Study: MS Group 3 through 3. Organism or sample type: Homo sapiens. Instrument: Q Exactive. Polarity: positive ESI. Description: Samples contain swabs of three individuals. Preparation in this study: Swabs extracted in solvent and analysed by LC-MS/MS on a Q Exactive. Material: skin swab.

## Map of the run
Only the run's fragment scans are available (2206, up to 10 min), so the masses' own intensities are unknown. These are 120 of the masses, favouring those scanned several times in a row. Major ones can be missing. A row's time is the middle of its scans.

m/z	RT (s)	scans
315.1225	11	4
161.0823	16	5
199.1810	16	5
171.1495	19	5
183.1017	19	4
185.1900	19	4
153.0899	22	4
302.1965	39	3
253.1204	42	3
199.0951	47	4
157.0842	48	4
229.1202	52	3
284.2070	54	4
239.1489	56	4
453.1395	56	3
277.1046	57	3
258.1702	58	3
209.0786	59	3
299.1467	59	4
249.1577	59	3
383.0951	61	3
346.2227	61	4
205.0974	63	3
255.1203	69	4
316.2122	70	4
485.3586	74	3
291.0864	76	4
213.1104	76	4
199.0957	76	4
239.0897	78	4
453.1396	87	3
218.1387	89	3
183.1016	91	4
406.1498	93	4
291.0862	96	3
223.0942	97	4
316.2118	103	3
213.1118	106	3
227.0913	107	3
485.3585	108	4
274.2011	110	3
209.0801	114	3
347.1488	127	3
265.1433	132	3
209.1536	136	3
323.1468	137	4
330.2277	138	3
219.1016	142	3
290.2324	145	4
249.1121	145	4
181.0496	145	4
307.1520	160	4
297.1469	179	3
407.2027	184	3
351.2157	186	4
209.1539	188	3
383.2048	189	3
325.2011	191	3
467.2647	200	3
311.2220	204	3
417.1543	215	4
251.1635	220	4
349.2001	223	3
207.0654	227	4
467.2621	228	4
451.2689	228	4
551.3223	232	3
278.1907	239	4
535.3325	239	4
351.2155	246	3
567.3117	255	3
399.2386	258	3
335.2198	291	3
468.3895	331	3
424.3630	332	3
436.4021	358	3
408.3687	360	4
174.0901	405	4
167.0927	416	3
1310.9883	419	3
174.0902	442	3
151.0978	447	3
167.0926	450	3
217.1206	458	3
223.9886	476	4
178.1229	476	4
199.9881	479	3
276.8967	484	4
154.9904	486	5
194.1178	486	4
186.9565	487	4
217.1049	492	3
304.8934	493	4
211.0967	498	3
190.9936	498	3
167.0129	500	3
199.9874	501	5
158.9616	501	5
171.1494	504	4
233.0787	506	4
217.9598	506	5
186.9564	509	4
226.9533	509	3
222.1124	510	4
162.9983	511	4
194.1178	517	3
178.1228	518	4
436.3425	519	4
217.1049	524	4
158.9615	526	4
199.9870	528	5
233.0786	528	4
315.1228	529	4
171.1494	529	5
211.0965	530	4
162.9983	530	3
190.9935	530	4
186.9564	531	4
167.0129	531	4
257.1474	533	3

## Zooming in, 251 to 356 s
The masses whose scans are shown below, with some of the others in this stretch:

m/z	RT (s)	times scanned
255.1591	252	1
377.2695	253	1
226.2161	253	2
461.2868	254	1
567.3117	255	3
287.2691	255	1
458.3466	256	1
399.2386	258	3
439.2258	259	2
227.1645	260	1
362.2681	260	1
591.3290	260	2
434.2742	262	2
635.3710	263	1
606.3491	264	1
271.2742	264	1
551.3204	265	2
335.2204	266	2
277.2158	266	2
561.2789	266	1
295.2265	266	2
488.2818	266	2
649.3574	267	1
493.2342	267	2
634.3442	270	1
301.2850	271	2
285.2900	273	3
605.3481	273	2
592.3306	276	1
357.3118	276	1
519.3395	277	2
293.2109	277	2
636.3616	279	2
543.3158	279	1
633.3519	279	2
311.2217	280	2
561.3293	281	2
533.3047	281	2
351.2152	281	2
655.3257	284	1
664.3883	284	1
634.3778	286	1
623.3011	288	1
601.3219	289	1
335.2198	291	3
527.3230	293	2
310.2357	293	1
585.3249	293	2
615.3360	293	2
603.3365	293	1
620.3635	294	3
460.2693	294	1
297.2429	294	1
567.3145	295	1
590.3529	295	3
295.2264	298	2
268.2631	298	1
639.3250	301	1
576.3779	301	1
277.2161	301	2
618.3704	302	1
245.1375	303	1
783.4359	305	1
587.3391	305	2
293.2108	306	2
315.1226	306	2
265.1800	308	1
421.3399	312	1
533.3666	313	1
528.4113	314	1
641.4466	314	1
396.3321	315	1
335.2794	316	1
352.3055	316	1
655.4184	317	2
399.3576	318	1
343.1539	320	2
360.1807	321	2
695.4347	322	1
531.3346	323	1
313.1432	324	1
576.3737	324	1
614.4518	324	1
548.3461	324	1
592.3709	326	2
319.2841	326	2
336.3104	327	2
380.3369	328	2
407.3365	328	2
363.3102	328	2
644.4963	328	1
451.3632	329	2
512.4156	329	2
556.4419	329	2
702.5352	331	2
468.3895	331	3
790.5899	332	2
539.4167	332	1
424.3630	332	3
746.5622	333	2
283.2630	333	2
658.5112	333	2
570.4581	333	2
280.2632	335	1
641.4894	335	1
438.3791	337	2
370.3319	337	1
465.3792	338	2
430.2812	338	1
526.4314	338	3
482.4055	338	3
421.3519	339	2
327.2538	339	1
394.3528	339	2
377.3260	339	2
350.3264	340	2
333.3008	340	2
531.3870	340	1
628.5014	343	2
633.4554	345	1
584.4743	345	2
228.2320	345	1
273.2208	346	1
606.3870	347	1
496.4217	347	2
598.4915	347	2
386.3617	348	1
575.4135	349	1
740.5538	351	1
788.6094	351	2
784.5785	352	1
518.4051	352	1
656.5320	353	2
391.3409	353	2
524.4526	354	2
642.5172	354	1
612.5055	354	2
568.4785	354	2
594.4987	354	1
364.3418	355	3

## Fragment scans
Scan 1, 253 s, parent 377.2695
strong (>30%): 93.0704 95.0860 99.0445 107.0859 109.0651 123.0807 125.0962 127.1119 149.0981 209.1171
Precursor ion composition C23H37O4+; no structure assigned.
Peaks:
- 209.1171 C12H17O3+
- 127.1119 C8H15O+
- 109.0651 C7H9O+
- 107.0859 C8H11+
- 99.0445 C5H7O2+
- 95.0860 C7H11+
- 93.0704 C7H9+

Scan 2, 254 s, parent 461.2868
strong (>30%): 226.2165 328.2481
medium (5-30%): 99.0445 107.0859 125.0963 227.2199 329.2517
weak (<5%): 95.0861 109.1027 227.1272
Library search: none. Formula: undetermined. By mass alone: 107.0859 C8H11+, 99.0445 C5H7O2+.

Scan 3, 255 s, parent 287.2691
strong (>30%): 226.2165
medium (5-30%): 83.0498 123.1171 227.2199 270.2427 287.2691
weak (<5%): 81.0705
Ion C16H35N2O2+, likely [M+H]+ of C16H34N2O2; structure open. Estimated probability 0.99.
Peaks:
- 287.2691 precursor
- 270.2427 C16H32NO2+ (loss of NH3)
- 226.2165 C14H28NO+ (loss of C2H7NO)
- 123.1171 C9H15+
- 83.0498 C5H7O+
- 81.0705 C6H9+
Ranked candidates for C16H34N2O2 [M+H]+:
- N-[2-(2-hydroxyethylamino)ethyl]dodecanamide, CCCCCCCCCCCC(=O)NCCNCCO: 0.24
- something else: 0.76

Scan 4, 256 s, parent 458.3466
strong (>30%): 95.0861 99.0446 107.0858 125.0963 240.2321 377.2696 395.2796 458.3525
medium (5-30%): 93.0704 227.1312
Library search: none. Candidate ion formulas, none certain: C25H48NO6+, score 0.54. If C25H48NO6+: fragments: 395.2796 C23H39O5+, 377.2696 C23H37O4+, 240.2321 C15H30NO+, 107.0858 C8H11+, 99.0446 C5H7O2+, 95.0861 C7H11+, 93.0704 C7H9+.

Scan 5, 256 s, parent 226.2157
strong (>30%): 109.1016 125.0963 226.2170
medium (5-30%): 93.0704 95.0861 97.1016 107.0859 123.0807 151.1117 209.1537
Ion formula probably C14H28NO+. Estimated probability 0.83.
Peaks:
- 226.2170 precursor
- 109.1016 C8H13+
- 107.0859 C8H11+
- 97.1016 C7H13+
- 95.0861 C7H11+
- 93.0704 C7H9+

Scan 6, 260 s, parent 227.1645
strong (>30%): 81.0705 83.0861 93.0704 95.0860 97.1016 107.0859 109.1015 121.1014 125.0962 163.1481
[M+H-H2O]+, C13H24O4, O=C(O)CCCCCCCCCCCC(=O)O, Brassylic acid [level 2] Shorthand FA 13:1;O2. Chain isomers are possible.
Peaks:
- 163.1481 C12H19+ (loss of CH2O2 + H2O)
- 121.1014 C9H13+
- 109.1015 C8H13+
- 107.0859 C8H11+
- 97.1016 C7H13+
- 95.0860 C7H11+
- 93.0704 C7H9+
- 83.0861 C6H11+
- 81.0705 C6H9+

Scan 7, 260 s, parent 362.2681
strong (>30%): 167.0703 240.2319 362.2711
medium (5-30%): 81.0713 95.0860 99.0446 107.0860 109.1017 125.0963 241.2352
Ion formula C22H36NO3+; adduct and structure open. Estimated probability 0.95.
Peaks:
- 362.2711 precursor
- 240.2319 C15H30NO+
- 167.0703 C9H11O3+
- 109.1017 C8H13+
- 107.0860 C8H11+
- 99.0446 C5H7O2+
- 95.0860 C7H11+

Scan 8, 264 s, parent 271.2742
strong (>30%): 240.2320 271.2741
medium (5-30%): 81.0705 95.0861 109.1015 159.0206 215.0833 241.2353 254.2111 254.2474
Ion C16H35N2O+, likely [M+H]+ of C16H34N2O; structure open. Estimated probability 0.96.
Peaks:
- 271.2741 precursor
- 254.2474 C16H32NO+ (loss of NH3)
- 240.2320 C15H30NO+ (loss of CH5N)
- 109.1015 C8H13+
- 95.0861 C7H11+
- 81.0705 C6H9+
Ranked candidates for C16H34N2O [M+H]+:
- N-[3-(methylamino)propyl]dodecanamide, CCCCCCCCCCCC(=O)NCCCNC: 0.25
- something else: 0.75

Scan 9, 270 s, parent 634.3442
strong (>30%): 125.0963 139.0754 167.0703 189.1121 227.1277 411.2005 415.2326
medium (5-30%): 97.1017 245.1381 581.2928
Ion formula probably C30H52NO13+. Estimated probability 0.69.
Peaks:
- 415.2326 C21H35O8+
- 411.2005 C21H31O8+
- 245.1381 C12H21O5+
- 227.1277 C12H19O4+
- 189.1121 C9H17O4+
- 167.0703 C9H11O3+
- 139.0754 C8H11O2+
- 97.1017 C7H13+

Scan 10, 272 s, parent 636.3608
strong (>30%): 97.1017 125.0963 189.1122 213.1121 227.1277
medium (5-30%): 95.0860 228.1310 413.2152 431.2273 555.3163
Ion C30H54NO13+, likely [M+NH4]+ of C30H50O13; structure open. Estimated probability 0.97.
Peaks:
- 555.3163 C29H47O10+
- 431.2273 C21H35O9+
- 227.1277 C12H19O4+
- 213.1121 C11H17O4+
- 189.1122 C9H17O4+
- 97.1017 C7H13+
- 95.0860 C7H11+

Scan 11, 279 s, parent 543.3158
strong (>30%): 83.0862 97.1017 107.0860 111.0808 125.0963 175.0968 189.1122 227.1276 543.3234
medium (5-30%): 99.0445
Ion formula probably C28H47O10+. Estimated probability 0.88.
Peaks:
- 543.3234 precursor
- 227.1276 C12H19O4+
- 189.1122 C9H17O4+
- 175.0968 C8H15O4+
- 111.0808 C7H11O+
- 107.0860 C8H11+
- 99.0445 C5H7O2+
- 97.1017 C7H13+
- 83.0862 C6H11+

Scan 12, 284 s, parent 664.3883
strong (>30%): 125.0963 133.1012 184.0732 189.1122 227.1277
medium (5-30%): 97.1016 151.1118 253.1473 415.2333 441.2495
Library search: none. Formula: undetermined. By mass alone: 133.1012 C10H13+, 97.1016 C7H13+.

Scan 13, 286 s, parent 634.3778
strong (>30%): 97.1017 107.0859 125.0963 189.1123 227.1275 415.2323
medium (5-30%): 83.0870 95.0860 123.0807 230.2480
Ion formula C31H56NO12+; adduct and structure open. Estimated probability 1.00.
Peaks:
- 415.2323 C21H35O8+
- 230.2480 C14H32NO+
- 227.1275 C12H19O4+
- 189.1123 C9H17O4+
- 107.0859 C8H11+
- 97.1017 C7H13+
- 95.0860 C7H11+

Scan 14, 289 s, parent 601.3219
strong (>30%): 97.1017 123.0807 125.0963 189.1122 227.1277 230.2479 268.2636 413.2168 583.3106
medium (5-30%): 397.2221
Ion C30H49O12+, likely [M+H]+ of C30H48O12; structure open. Estimated probability 0.92.
Peaks:
- 583.3106 C30H47O11+ (loss of H2O)
- 413.2168 C21H33O8+
- 397.2221 C21H33O7+
- 227.1277 C12H19O4+
- 189.1122 C9H17O4+
- 97.1017 C7H13+

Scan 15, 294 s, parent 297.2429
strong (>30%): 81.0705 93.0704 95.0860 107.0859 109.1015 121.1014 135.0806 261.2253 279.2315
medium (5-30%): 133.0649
Ion formula C18H33O3+; adduct and structure open. Estimated probability 1.00.
Peaks:
- 279.2315 C18H31O2+ (loss of H2O)
- 135.0806 C9H11O+
- 133.0649 C9H9O+
- 121.1014 C9H13+
- 109.1015 C8H13+
- 107.0859 C8H11+
- 95.0860 C7H11+
- 93.0704 C7H9+
- 81.0705 C6H9+

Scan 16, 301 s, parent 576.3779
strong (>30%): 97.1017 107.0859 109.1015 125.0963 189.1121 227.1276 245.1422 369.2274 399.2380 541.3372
Ion formula C29H54NO10+; adduct and structure open. Estimated probability 0.96.
Peaks:
- 541.3372 C29H49O9+ (loss of H2O + NH3)
- 399.2380 C21H35O7+
- 369.2274 C20H33O6+
- 245.1422 C15H19NO2+•
- 227.1276 C12H19O4+
- 189.1121 C9H17O4+
- 109.1015 C8H13+
- 107.0859 C8H11+
- 97.1017 C7H13+

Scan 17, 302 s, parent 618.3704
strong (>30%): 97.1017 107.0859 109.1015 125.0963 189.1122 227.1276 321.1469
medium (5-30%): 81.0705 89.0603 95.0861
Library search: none. Formula: undetermined. By mass alone: 109.1015 C8H13+, 107.0859 C8H11+, 97.1017 C7H13+, 95.0861 C7H11+, 89.0603 C4H9O2+, 81.0705 C6H9+. Often a marker: 89.0603 (polyethylene glycol unit); isomers are possible.

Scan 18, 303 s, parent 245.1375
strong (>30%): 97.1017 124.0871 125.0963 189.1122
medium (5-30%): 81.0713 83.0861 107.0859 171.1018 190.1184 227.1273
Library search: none. Formula: undetermined. Neutral losses: H2O to 227.1273. By mass alone: 124.0871 C6H10N3+, 107.0859 C8H11+, 97.1017 C7H13+, 83.0861 C6H11+.

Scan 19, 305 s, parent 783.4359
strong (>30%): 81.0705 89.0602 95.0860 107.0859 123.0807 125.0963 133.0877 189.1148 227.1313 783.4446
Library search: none. Formula: undetermined. By mass alone: 107.0859 C8H11+, 95.0860 C7H11+, 89.0602 C4H9O2+, 81.0705 C6H9+. Often a marker: 89.0602 (polyethylene glycol unit); isomers are possible.

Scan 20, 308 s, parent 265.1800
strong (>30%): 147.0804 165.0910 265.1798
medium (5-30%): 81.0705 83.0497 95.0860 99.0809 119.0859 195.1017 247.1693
Ion formula C16H25O3+; adduct and structure open. Estimated probability 1.00.
Peaks:
- 265.1798 precursor
- 247.1693 C16H23O2+ (loss of H2O)
- 195.1017 C11H15O3+ (loss of C5H10)
- 165.0910 C10H13O2+
- 147.0804 C10H11O+
- 119.0859 C9H11+
- 99.0809 C6H11O+
- 95.0860 C7H11+
- 83.0497 C5H7O+
- 81.0705 C6H9+

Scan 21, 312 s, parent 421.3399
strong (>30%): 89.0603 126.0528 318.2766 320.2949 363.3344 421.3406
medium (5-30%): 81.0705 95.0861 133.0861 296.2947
[M+Na]+ of C23H46N2O3; a weak lead is pendecamaine, CCCCCCCCCCCCCCCC(=O)NCCC[N+](C)(C)CC(=O)[O-] or something close to it. Another ion of the same compound would help confirm this. Estimated probability 0.63.
Peaks:
- 421.3406 precursor
- 363.3344 C21H44N2NaO+ (loss of C2H2O2)
- 320.2949 C21H38NO+
- 318.2766 C19H37NNaO+
- 296.2947 C19H38NO+
- 126.0528 C4H9NNaO2+
- 95.0861 C7H11+
- 81.0705 C6H9+

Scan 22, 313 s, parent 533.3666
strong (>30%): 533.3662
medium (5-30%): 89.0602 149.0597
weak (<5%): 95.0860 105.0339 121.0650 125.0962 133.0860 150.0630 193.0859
Ion C26H54NaO9+, likely [M+Na]+ of C26H54O9; structure open. Another ion of the same compound would help confirm this. Estimated probability 0.93.
Peaks:
- 533.3662 precursor
- 193.0859 C11H13O3+
- 149.0597 C9H9O2+
- 133.0860 C6H13O3+
- 121.0650 C8H9O+
- 105.0339 C7H5O+
- 95.0860 C7H11+
- 89.0602 C4H9O2+

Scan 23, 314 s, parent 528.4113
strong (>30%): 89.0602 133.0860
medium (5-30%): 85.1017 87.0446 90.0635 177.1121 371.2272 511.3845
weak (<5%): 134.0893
Appears at about the same time as scan 22, and together they fit one molecule, C26H54O9, as [M+Na]+ there and [M+NH4]+ here. [M+NH4]+ of C26H54O9; a weak lead is CCCCCCCCCCOCCOCCOCCOCCOCCOCCOCCOCCO or something close to it. Estimated probability 0.52. Class: Organooxygen compounds.
Peaks:
- 511.3845 C26H55O9+ (loss of NH3)
- 371.2272 C16H35O9+
- 177.1121 C8H17O4+
- 133.0860 C6H13O3+
- 89.0602 C4H9O2+
- 87.0446 C4H7O2+
- 85.1017 C6H13+
Ranked candidates for C26H54O9 [M+NH4]+:
- CCCCCCCCCCOCCOCCOCCOCCOCCOCCOCCOCCO: 0.39
- CC(C)CCCCCCCOCCOCCOCCOCCOCCOCCOCCOCCO: 0.05
- something else: 0.56

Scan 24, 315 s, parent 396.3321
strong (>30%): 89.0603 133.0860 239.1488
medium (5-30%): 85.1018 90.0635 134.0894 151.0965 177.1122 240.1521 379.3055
Ion C20H46NO6+, likely [M+NH4]+ of C20H42O6; structure open. Estimated probability 0.95.
Peaks:
- 379.3055 C20H43O6+ (loss of NH3)
- 239.1488 C10H23O6+
- 177.1122 C8H17O4+
- 151.0965 C6H15O4+
- 133.0860 C6H13O3+
- 89.0603 C4H9O2+
- 85.1018 C6H13+
Ranked candidates for C20H42O6 [M+NH4]+:
- 2-[2-[2-[2-(2-decoxyethoxy)ethoxy]ethoxy]ethoxy]ethanol, CCCCCCCCCCOCCOCCOCCOCCOCCO: 0.52
- CCCCC(C)CCCCOCCOCCOCCOCCOCCO: 0.06
- CCCCCCC(C)CCOCCOCCOCCOCCOCCO: 0.05
- CC(C)CCCCCCCOCCOCCOCCOCCOCCO: 0.04
- CCCCCC(C)CCCOCCOCCOCCOCCOCCO: 0.04
- something else: 0.29

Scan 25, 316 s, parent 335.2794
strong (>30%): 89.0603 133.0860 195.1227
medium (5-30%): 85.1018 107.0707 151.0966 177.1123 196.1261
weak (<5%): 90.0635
Ion C18H39O5+, likely [M+H]+ of C18H38O5; structure open. Estimated probability 0.98. Class: Organooxygen compounds.
Peaks:
- 195.1227 C8H19O5+
- 151.0966 C6H15O4+
- 107.0707 C4H11O3+
- 85.1018 C6H13+

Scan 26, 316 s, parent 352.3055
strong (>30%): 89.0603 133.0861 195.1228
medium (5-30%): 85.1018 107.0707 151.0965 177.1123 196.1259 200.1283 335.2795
Comes out with scan 25, and the two masses fit one molecule, C18H38O5, as [M+H]+ there and [M+NH4]+ here. The ion is then C18H42NO5+.
Peaks:
- 335.2795 C18H39O5+ (loss of NH3)
- 195.1228 C8H19O5+
- 151.0965 C6H15O4+
- 107.0707 C4H11O3+
- 85.1018 C6H13+
Ranked candidates for C18H38O5 [M+NH4]+:
- 2-[2-[2-(2-decoxyethoxy)ethoxy]ethoxy]ethanol, CCCCCCCCCCOCCOCCOCCOCCO: 0.37
- 2-[2-[2-[2-(8-methylnonoxy)ethoxy]ethoxy]ethoxy]ethanol, CC(C)CCCCCCCOCCOCCOCCOCCO: 0.05
- something else: 0.58

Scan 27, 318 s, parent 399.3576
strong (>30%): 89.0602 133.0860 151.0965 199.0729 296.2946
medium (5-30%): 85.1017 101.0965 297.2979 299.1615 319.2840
Likely pendecamaine, CCCCCCCCCCCCCCCC(=O)NCCC[N+](C)(C)CC(=O)[O-] or a close isomer (C23H46N2O3, [M+H]+). Estimated probability 0.75. Class: Carboxylic acids and derivatives.
Peaks:
- 296.2946 C19H38NO+
- 101.0965 C6H13O+
- 85.1017 C6H13+

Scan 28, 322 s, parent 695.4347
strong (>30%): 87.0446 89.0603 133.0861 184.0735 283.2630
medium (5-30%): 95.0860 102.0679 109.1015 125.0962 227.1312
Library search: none. Formula: undetermined. By mass alone: 133.0861 C6H13O3+, 109.1015 C8H13+, 95.0860 C7H11+, 89.0603 C4H9O2+, 87.0446 C4H7O2+. Often a marker: 133.0861 (polyethylene glycol unit), 89.0603 (polyethylene glycol unit); isomers are possible.

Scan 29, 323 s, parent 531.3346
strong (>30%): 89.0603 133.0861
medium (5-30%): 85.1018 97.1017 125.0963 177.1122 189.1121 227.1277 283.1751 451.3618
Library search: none. Candidate ion formulas, none certain: C28H51O7S+, score 0.30. By mass alone: 133.0861 C6H13O3+, 97.1017 C7H13+, 89.0603 C4H9O2+, 85.1018 C6H13+. Often a marker: 133.0861 (polyethylene glycol unit), 89.0603 (polyethylene glycol unit); isomers are possible.

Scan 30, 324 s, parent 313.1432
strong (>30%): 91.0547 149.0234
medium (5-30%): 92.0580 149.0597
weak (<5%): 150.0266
Benzyl butyl phthalate, CCCCOC(=O)c1ccccc1C(=O)OCc1ccccc1 or a close isomer (C19H20O4, [M+H]+). Estimated probability 0.95. Class: Benzene and substituted derivatives.
Peaks:
- 149.0597 C9H9O2+
- 149.0234 C8H5O3+
- 91.0547 C7H7+

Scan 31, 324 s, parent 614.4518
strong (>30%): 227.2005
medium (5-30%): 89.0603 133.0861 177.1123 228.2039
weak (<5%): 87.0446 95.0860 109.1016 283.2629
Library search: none. Formula: undetermined. By mass alone: 133.0861 C6H13O3+, 89.0603 C4H9O2+. Often a marker: 133.0861 (polyethylene glycol unit), 89.0603 (polyethylene glycol unit); isomers are possible.

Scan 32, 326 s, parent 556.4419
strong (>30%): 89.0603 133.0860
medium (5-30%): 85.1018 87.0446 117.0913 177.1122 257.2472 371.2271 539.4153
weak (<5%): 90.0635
Ion formula C28H62NO9+; adduct and structure open. Estimated probability 1.00. Class: Organooxygen compounds.
Peaks:
- 539.4153 C28H59O9+ (loss of NH3)
- 371.2271 C16H35O9+
- 257.2472 C16H33O2+
- 177.1122 C8H17O4+
- 133.0860 C6H13O3+
- 117.0913 C6H13O2+
- 89.0603 C4H9O2+
- 87.0446 C4H7O2+
- 85.1018 C6H13+

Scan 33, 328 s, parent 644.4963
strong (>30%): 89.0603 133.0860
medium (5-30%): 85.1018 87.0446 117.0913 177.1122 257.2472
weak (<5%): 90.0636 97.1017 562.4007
Ion formula C32H70NO11+; adduct and structure open. Estimated probability 0.99. Class: Organooxygen compounds.
Peaks:
- 257.2472 C16H33O2+
- 177.1122 C8H17O4+
- 133.0860 C6H13O3+
- 117.0913 C6H13O2+
- 97.1017 C7H13+
- 89.0603 C4H9O2+
- 87.0446 C4H7O2+
- 85.1018 C6H13+

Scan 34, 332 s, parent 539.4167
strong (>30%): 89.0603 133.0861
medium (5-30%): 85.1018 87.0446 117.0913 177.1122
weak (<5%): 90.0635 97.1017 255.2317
Ion C28H59O9+, likely [M+H]+ of C28H58O9; structure open. Estimated probability 0.91. Class: Organooxygen compounds.
Peaks:
- 255.2317 C16H31O2+
- 177.1122 C8H17O4+
- 133.0861 C6H13O3+
- 117.0913 C6H13O2+
- 97.1017 C7H13+
- 89.0603 C4H9O2+
- 87.0446 C4H7O2+
- 85.1018 C6H13+
Ranked candidates for C28H58O9 [M+H]+:
- Octaethylene glycol monododecyl ether, CCCCCCCCCCCCOCCOCCOCCOCCOCCOCCOCCOCCO: 0.47
- CC(C)CC(C)CC(CC(C)C)OCCOCCOCCOCCOCCOCCOCCOCCO: 0.05
- something else: 0.48

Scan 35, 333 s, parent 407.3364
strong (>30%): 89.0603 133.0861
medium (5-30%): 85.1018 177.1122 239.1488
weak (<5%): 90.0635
Level 3: C22H46O6 | [M+H]+ | Laureth-5 or isomer | OCCOCCOCCOCCOCCOCCCCCCCCCCCC The spectrum does not place double bonds or branches. (Organic oxygen compounds / Organooxygen compounds).
Peaks:
- 239.1488 C10H23O6+
- 85.1018 C6H13+

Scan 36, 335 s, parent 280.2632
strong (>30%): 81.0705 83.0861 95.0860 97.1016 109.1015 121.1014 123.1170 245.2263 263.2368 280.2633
Ion formula C18H34NO+; adduct and structure open. Estimated probability 0.99.
Peaks:
- 280.2633 precursor
- 263.2368 C18H31O+ (loss of NH3)
- 245.2263 C18H29+ (loss of H2O + NH3)
- 123.1170 C9H15+
- 121.1014 C9H13+
- 109.1015 C8H13+
- 97.1016 C7H13+
- 95.0860 C7H11+
- 83.0861 C6H11+
- 81.0705 C6H9+

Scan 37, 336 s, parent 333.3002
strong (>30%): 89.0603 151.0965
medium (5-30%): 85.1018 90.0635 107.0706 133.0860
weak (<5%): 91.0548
Ion formula C19H41O4+; adduct and structure open. Estimated probability 1.00. Class: Organooxygen compounds.
Peaks:
- 151.0965 C6H15O4+
- 107.0706 C4H11O3+
- 91.0548 C7H7+
- 85.1018 C6H13+

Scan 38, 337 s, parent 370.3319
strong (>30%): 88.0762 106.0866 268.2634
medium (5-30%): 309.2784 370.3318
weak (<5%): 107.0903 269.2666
C22H43NO3, [M+H]+: FA 18:1 amide of diethanolamine or an isomer (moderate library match).
Peaks:
- 370.3318 precursor
- 309.2784 C20H37O2+ (loss of C2H7NO)
- 106.0866 C4H12NO2+
- 88.0762 C4H10NO+

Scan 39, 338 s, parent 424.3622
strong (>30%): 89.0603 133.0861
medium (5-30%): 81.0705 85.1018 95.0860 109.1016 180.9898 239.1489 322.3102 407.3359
Comes out with scan 35, and the two masses fit one molecule, C22H46O6, as [M+H]+ there and [M+NH4]+ here. So this ion is probably C22H50NO6+.
Peaks:
- 407.3359 C22H47O6+ (loss of NH3)
- 322.3102 C21H40NO+
- 239.1489 C10H23O6+
- 109.1016 C8H13+
- 95.0860 C7H11+
- 85.1018 C6H13+
- 81.0705 C6H9+

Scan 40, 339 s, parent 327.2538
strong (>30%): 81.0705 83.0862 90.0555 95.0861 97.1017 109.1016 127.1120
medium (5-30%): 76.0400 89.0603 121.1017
Ion formula probably C19H35O4+. Estimated probability 0.83.
Peaks:
- 127.1120 C8H15O+
- 121.1017 C9H13+
- 109.1016 C8H13+
- 97.1017 C7H13+
- 95.0861 C7H11+
- 83.0862 C6H11+
- 81.0705 C6H9+

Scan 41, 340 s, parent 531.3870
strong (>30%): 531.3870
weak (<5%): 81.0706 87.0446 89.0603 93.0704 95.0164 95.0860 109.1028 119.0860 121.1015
Ion C27H56NaO8+, likely [M+Na]+ of C27H56O8; structure open. Estimated probability 0.92. Class: Organooxygen compounds. Another ion of the same compound would help confirm this.
Peaks:
- 531.3870 precursor
- 121.1015 C9H13+
- 119.0860 C9H11+
- 95.0860 C7H11+
- 93.0704 C7H9+
- 87.0446 C4H7O2+
- 81.0706 C6H9+

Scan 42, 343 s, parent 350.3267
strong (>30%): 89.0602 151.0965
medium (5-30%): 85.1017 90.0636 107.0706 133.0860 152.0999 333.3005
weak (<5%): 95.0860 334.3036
[M+NH4]+ of C19H40O4; a weak lead is 2-[2-(2-tridecoxyethoxy)ethoxy]ethanol, CCCCCCCCCCCCCOCCOCCOCCO or something close to it. Estimated probability 0.57. Class: Organooxygen compounds.
Peaks:
- 333.3005 C19H41O4+ (loss of NH3)
- 151.0965 C6H15O4+
- 107.0706 C4H11O3+
- 95.0860 C7H11+
- 85.1017 C6H13+

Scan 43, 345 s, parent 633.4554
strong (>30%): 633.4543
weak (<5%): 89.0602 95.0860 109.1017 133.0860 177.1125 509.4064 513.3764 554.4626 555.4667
Ion C32H66NaO10+, likely [M+Na]+ of C32H66O10; structure open. Estimated probability 0.92. Class: Organooxygen compounds. Another ion of the same compound would help confirm this.
Peaks:
- 633.4543 precursor
- 513.3764 C27H54NaO7+
- 509.4064 C27H57O8+
- 177.1125 C8H17O4+
- 133.0860 C6H13O3+
- 109.1017 C8H13+
- 95.0860 C7H11+
- 89.0602 C4H9O2+

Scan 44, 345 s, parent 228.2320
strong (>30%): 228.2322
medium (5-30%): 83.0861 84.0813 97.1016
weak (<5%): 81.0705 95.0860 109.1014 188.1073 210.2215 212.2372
Ion C14H30NO+, likely [M+H]+ of C14H29NO; structure open. Estimated probability 0.98.
Peaks:
- 228.2322 precursor
- 210.2215 C14H28N+ (loss of H2O)
- 109.1014 C8H13+
- 97.1016 C7H13+
- 95.0860 C7H11+
- 84.0813 C5H10N+
- 83.0861 C6H11+
- 81.0705 C6H9+
Ranked candidates for C14H29NO [M+H]+:
- N-tetradecylidenehydroxylamine, CCCCCCCCCCCCCC=NO: 0.19
- something else: 0.81

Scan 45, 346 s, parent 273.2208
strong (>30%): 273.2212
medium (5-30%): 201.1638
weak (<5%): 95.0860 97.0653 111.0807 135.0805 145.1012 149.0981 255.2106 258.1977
Ion C19H29O+, likely [M+H]+ of C19H28O; structure open. Estimated probability 0.91.
Peaks:
- 273.2212 precursor
- 258.1977 C18H26O+•
- 255.2106 C19H27+ (loss of H2O)
- 201.1638 C15H21+ (loss of C4H8O)
- 145.1012 C11H13+
- 135.0805 C9H11O+
- 111.0807 C7H11O+
- 97.0653 C6H9O+
- 95.0860 C7H11+

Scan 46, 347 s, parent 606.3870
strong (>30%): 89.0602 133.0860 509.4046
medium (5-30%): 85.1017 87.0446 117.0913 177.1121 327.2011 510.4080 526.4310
Ion C27H60NO11S+, likely [M+NH4]+ of C27H56O11S; structure open. Estimated probability 0.90. Class: Organic sulfuric acids and derivatives.
Peaks:
- 509.4046 C27H57O8+ (loss of H3NO3S)
- 177.1121 C8H17O4+
- 133.0860 C6H13O3+
- 117.0913 C6H13O2+
- 89.0602 C4H9O2+
- 87.0446 C4H7O2+
- 85.1017 C6H13+
Ranked candidates for C27H56O11S [M+NH4]+:
- CCCCCCCCCCCCCOCCOCCOCCOCCOCCOCCOCCOS(=O)(=O)O: 0.47
- something else: 0.53

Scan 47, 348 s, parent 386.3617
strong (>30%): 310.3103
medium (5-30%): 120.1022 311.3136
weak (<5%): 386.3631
Ion C23H48NO3+, likely [M+H]+ of C23H47NO3; structure open. Estimated probability 0.99. Class: Fatty Acyls.
Peaks:
- 386.3631 precursor
- 310.3103 C20H40NO+ (loss of C3H8O2)
- 120.1022 C5H14NO2+
Ranked candidates for C23H47NO3 [M+H]+:
- N-[2-(2-methoxyethoxy)ethyl]octadecanamide, CCCCCCCCCCCCCCCCCC(=O)NCCOCCOC: 0.25
- something else: 0.75

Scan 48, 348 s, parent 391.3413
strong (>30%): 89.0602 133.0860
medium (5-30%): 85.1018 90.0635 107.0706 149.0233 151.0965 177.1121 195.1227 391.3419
Ion formula C22H47O5+; adduct and structure open. Estimated probability 1.00. Class: Organooxygen compounds.
Peaks:
- 391.3419 precursor
- 195.1227 C8H19O5+
- 151.0965 C6H15O4+
- 107.0706 C4H11O3+
- 85.1018 C6H13+

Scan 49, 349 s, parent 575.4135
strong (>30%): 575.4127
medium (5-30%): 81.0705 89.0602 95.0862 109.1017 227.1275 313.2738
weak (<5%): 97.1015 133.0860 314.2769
Ion formula probably C29H60NaO9+. Another ion of the same compound would help confirm this. Estimated probability 0.72.
Peaks:
- 575.4127 precursor
- 313.2738 C19H37O3+
- 227.1275 C12H19O4+
- 133.0860 C6H13O3+
- 109.1017 C8H13+
- 97.1015 C7H13+
- 95.0862 C7H11+
- 89.0602 C4H9O2+
- 81.0705 C6H9+

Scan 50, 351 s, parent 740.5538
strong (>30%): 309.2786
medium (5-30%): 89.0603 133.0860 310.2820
Ion C38H78NO12+, likely [M+NH4]+ of C38H74O12; structure open. Estimated probability 0.99.
Peaks:
- 309.2786 C20H37O2+
- 133.0860 C6H13O3+
- 89.0603 C4H9O2+
Ranked candidates for C38H74O12 [M+NH4]+:
- CCCCCCCCC=CCCCCCCCC(=O)OCCOCCOCCOCCOCCOCCOCCOCCOCCOCCO (in silico): 0.22
- something else: 0.78

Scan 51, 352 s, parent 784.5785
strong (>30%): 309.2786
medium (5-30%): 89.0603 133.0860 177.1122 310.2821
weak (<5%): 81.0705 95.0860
Ion C40H82NO13+, likely [M+NH4]+ of C40H78O13; structure open. Estimated probability 0.97.
Peaks:
- 309.2786 C20H37O2+
- 177.1122 C8H17O4+
- 133.0860 C6H13O3+
- 95.0860 C7H11+
- 89.0603 C4H9O2+
- 81.0705 C6H9+
Ranked candidates for C40H78O13 [M+NH4]+:
- CCCCCCCCC=CCCCCCCCC(=O)OCCOCCOCCOCCOCCOCCOCCOCCOCCOCCOCCO (in silico): 0.20
- something else: 0.80

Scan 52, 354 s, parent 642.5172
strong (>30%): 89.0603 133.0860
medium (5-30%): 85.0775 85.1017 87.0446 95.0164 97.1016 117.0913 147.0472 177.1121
Level 3: related to the [M+NH4]+ ion of Polidocanol, CCCCCCCCCCCCOCCOCCOCCOCCOCCOCCOCCOCCOCCO, with +C3H6 (+42.0470 Da). That gives C33H68O10 ([M+NH4]+). The scaffold is a hypothesis.
Peaks:
- 177.1121 C8H17O4+
- 133.0860 C6H13O3+
- 117.0913 C6H13O2+
- 97.1016 C7H13+
- 89.0603 C4H9O2+
- 87.0446 C4H7O2+
- 85.1017 C6H13+

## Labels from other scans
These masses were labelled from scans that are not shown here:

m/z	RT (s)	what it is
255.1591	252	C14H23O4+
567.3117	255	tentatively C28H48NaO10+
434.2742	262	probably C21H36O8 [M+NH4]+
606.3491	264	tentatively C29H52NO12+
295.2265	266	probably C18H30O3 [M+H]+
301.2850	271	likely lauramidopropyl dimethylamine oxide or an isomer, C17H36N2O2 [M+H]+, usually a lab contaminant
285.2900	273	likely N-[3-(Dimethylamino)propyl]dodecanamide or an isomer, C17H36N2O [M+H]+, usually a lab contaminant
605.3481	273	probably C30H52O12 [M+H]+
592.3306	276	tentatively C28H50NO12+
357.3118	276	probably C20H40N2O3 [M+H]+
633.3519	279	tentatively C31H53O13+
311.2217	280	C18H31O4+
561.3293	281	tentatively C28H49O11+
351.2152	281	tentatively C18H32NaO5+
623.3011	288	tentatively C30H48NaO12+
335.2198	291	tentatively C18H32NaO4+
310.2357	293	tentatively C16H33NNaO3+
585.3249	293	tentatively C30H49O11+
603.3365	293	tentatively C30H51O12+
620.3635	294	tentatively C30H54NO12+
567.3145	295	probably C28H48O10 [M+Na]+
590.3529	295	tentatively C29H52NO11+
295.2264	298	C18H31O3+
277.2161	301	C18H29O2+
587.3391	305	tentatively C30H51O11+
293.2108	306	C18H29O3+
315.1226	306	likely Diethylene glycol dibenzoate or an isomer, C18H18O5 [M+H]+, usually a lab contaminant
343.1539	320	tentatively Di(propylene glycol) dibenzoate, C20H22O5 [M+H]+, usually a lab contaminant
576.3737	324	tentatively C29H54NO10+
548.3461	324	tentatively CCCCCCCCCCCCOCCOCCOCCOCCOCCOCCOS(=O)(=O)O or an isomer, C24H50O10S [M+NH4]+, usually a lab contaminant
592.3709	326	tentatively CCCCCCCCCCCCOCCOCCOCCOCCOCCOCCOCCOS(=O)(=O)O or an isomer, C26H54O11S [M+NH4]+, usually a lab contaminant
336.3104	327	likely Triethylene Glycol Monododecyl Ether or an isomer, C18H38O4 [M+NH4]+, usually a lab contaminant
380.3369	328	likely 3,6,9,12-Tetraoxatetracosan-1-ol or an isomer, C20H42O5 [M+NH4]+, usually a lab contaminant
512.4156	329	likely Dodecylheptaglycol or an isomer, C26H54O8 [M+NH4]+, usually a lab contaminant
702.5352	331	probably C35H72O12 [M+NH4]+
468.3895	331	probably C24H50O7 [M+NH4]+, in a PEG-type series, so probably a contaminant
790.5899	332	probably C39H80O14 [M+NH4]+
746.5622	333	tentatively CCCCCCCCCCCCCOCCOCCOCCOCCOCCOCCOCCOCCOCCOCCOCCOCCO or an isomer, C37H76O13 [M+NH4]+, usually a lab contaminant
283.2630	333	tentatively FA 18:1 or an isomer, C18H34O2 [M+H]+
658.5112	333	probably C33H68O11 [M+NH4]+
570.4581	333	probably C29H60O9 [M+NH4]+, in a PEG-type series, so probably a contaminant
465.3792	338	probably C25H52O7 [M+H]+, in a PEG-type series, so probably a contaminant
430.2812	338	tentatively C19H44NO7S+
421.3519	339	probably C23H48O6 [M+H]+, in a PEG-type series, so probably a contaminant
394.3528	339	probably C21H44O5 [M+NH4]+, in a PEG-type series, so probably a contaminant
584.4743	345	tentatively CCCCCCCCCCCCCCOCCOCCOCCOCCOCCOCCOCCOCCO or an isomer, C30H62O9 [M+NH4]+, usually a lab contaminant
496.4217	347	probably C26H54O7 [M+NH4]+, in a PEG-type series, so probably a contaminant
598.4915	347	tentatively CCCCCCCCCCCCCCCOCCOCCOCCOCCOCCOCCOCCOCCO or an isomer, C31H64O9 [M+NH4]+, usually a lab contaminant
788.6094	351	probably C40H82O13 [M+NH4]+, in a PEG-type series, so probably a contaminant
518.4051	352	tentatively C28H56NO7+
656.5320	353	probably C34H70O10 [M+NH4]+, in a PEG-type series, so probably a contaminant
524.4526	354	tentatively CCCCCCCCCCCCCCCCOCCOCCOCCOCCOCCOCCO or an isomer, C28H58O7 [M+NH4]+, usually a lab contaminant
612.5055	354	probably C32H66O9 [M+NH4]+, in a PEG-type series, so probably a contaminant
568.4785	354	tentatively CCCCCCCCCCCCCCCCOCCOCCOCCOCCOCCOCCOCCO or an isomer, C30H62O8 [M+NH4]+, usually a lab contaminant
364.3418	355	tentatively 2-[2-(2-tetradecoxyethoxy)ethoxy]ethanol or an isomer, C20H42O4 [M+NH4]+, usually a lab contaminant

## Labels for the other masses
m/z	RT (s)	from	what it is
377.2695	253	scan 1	C23H37O4+
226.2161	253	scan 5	tentatively C14H28NO+
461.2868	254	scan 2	unlabelled
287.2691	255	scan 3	probably C16H34N2O2 [M+H]+
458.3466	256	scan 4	unlabelled
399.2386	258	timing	probably [M+H-H2O]+ of the molecule that gives 434.2742 (C21H36O8)
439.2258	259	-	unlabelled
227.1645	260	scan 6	putatively Brassylic acid or an isomer, C13H24O4 [M+H-H2O]+, usually a lab contaminant
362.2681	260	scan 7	C22H36NO3+
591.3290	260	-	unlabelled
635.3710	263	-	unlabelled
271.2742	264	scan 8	probably C16H34N2O [M+H]+
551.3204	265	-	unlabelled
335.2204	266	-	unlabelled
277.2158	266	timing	probably [M+H-H2O]+ of the molecule that gives 295.2265 (C18H30O3)
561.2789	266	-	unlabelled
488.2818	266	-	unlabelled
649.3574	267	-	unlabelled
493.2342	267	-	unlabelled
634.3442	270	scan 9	tentatively C30H52NO13+
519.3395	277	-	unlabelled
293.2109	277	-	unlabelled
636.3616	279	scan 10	probably C30H50O13 [M+NH4]+
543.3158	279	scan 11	tentatively C28H47O10+
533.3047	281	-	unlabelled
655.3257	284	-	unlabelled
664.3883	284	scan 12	unlabelled
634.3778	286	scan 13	C31H56NO12+
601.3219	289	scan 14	probably C30H48O12 [M+H]+
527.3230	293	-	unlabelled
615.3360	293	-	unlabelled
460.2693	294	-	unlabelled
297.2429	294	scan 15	C18H33O3+
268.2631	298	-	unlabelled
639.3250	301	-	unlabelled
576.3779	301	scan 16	C29H54NO10+
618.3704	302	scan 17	unlabelled
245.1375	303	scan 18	unlabelled
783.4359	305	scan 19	unlabelled
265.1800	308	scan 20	C16H25O3+
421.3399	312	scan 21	tentatively pendecamaine or an isomer, C23H46N2O3 [M+Na]+, usually a lab contaminant
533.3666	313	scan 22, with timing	probably [M+Na]+ of the molecule that gives 528.4113 (tentatively CCCCCCCCCCOCCOCCOCCOCCOCCOCCOCCOCCO or an isomer), usually a lab contaminant
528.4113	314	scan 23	tentatively CCCCCCCCCCOCCOCCOCCOCCOCCOCCOCCOCCO or an isomer, C26H54O9 [M+NH4]+, usually a lab contaminant
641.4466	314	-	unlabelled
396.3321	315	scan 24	probably C20H42O6 [M+NH4]+, in a PEG-type series, so probably a contaminant
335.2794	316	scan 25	probably C18H38O5 [M+H]+
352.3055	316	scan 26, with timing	probably [M+NH4]+ of the molecule that gives 335.2794 (C18H38O5)
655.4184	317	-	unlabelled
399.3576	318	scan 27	likely pendecamaine or an isomer, C23H46N2O3 [M+H]+, usually a lab contaminant
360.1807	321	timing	probably [M+NH4]+ of the molecule that gives 343.1539 (tentatively Di(propylene glycol) dibenzoate), usually a lab contaminant
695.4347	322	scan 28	unlabelled
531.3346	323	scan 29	unlabelled
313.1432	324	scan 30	Benzyl butyl phthalate or an isomer, C19H20O4 [M+H]+, usually a lab contaminant
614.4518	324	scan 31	unlabelled
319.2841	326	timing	probably [M+H]+ of the molecule that gives 336.3104 (likely Triethylene Glycol Monododecyl Ether or an isomer), usually a lab contaminant
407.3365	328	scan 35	tentatively Laureth-5 or an isomer, C22H46O6 [M+H]+, usually a lab contaminant
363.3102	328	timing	probably [M+H]+ of the molecule that gives 380.3369 (likely 3,6,9,12-Tetraoxatetracosan-1-ol or an isomer), usually a lab contaminant
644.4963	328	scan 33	C32H70NO11+, in a PEG-type series, so probably a contaminant
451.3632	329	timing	probably [M+H]+ of the molecule that gives 468.3895 (C24H50O7), in a PEG-type series, so probably a contaminant
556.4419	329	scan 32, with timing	probably [M+NH4]+ of the molecule that gives 539.4167 (C28H58O9), in a PEG-type series, so probably a contaminant
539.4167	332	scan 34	probably C28H58O9 [M+H]+, in a PEG-type series, so probably a contaminant
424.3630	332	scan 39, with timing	probably [M+NH4]+ of the molecule that gives 407.3365 (tentatively Laureth-5 or an isomer), usually a lab contaminant
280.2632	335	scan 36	C18H34NO+
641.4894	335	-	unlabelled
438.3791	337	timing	probably [M+NH4]+ of the molecule that gives 421.3519 (C23H48O6), in a PEG-type series, so probably a contaminant
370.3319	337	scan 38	tentatively FA 18:1 amide of diethanolamine or an isomer, C22H43NO3 [M+H]+, usually a lab contaminant
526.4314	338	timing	probably [M+NH4]+ of the molecule that gives 531.3870 (C27H56O8)
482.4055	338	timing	probably [M+NH4]+ of the molecule that gives 465.3792 (C25H52O7), in a PEG-type series, so probably a contaminant
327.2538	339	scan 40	tentatively C19H35O4+
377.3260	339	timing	probably [M+H]+ of the molecule that gives 394.3528 (C21H44O5), in a PEG-type series, so probably a contaminant
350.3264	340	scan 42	tentatively 2-[2-(2-tridecoxyethoxy)ethoxy]ethanol or an isomer, C19H40O4 [M+NH4]+, usually a lab contaminant
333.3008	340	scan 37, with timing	probably [M+H]+ of the molecule that gives 350.3264 (tentatively 2-[2-(2-tridecoxyethoxy)ethoxy]ethanol or an isomer), usually a lab contaminant
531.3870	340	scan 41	probably C27H56O8 [M+Na]+
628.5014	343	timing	probably [M+NH4]+ of the molecule that gives 633.4554 (C32H66O10)
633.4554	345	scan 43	probably C32H66O10 [M+Na]+
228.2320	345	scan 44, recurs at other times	probably C14H29NO [M+H]+ (perhaps background, or a peak's tail)
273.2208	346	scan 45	probably C19H28O [M+H]+
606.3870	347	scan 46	probably C27H56O11S [M+NH4]+, in a PEG-type series, so probably a contaminant
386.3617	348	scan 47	probably C23H47NO3 [M+H]+
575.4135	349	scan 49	tentatively C29H60NaO9+
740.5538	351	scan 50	probably C38H74O12 [M+NH4]+
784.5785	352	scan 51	probably C40H78O13 [M+NH4]+
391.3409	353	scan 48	C22H47O5+
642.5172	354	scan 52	probably C33H68O10 [M+NH4]+
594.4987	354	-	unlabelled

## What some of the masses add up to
- At 262 s, 2 masses probably come from one molecule, C21H36O8: 434.2742 [M+NH4]+ and 399.2386 [M+H-H2O]+.
- At 266 s, 2 masses probably come from one molecule, C18H30O3: 295.2265 [M+H]+ and 277.2158 [M+H-H2O]+.
- At 314 s, 2 masses probably come from one molecule, tentatively CCCCCCCCCCOCCOCCOCCOCCOCCOCCOCCOCCO or an isomer (C26H54O9), usually a lab contaminant: 528.4113 [M+NH4]+ and 533.3666 [M+Na]+.
- At 316 s, 2 masses probably come from one molecule, C18H38O5: 335.2794 [M+H]+ and 352.3055 [M+NH4]+.
- At 320 s, 2 masses probably come from one molecule, tentatively Di(propylene glycol) dibenzoate (C20H22O5), usually a lab contaminant: 343.1539 [M+H]+ and 360.1807 [M+NH4]+.
- At 327 s, 2 masses probably come from one molecule, likely Triethylene Glycol Monododecyl Ether or an isomer (C18H38O4), usually a lab contaminant: 336.3104 [M+NH4]+ and 319.2841 [M+H]+.
- At 328 s, 2 masses probably come from one molecule, likely 3,6,9,12-Tetraoxatetracosan-1-ol or an isomer (C20H42O5), usually a lab contaminant: 380.3369 [M+NH4]+ and 363.3102 [M+H]+.
- At 328 s, 2 masses probably come from one molecule, tentatively Laureth-5 or an isomer (C22H46O6), usually a lab contaminant: 407.3365 [M+H]+ and 424.3630 [M+NH4]+.
- At 331 s, 2 masses probably come from one molecule, C24H50O7, in a PEG-type series, so probably a contaminant: 468.3895 [M+NH4]+ and 451.3632 [M+H]+.
- At 332 s, 2 masses probably come from one molecule, C28H58O9, in a PEG-type series, so probably a contaminant: 539.4167 [M+H]+ and 556.4419 [M+NH4]+.
- At 338 s, 2 masses probably come from one molecule, C25H52O7, in a PEG-type series, so probably a contaminant: 465.3792 [M+H]+ and 482.4055 [M+NH4]+.
- At 339 s, 2 masses probably come from one molecule, C23H48O6, in a PEG-type series, so probably a contaminant: 421.3519 [M+H]+ and 438.3791 [M+NH4]+.
- At 339 s, 2 masses probably come from one molecule, C21H44O5, in a PEG-type series, so probably a contaminant: 394.3528 [M+NH4]+ and 377.3260 [M+H]+.
- At 340 s, 2 masses probably come from one molecule, tentatively 2-[2-(2-tridecoxyethoxy)ethoxy]ethanol or an isomer (C19H40O4), usually a lab contaminant: 350.3264 [M+NH4]+ and 333.3008 [M+H]+.
- At 340 s, 2 masses probably come from one molecule, C27H56O8: 531.3870 [M+Na]+ and 526.4314 [M+NH4]+.
- At 345 s, 2 masses probably come from one molecule, C32H66O10: 633.4554 [M+Na]+ and 628.5014 [M+NH4]+.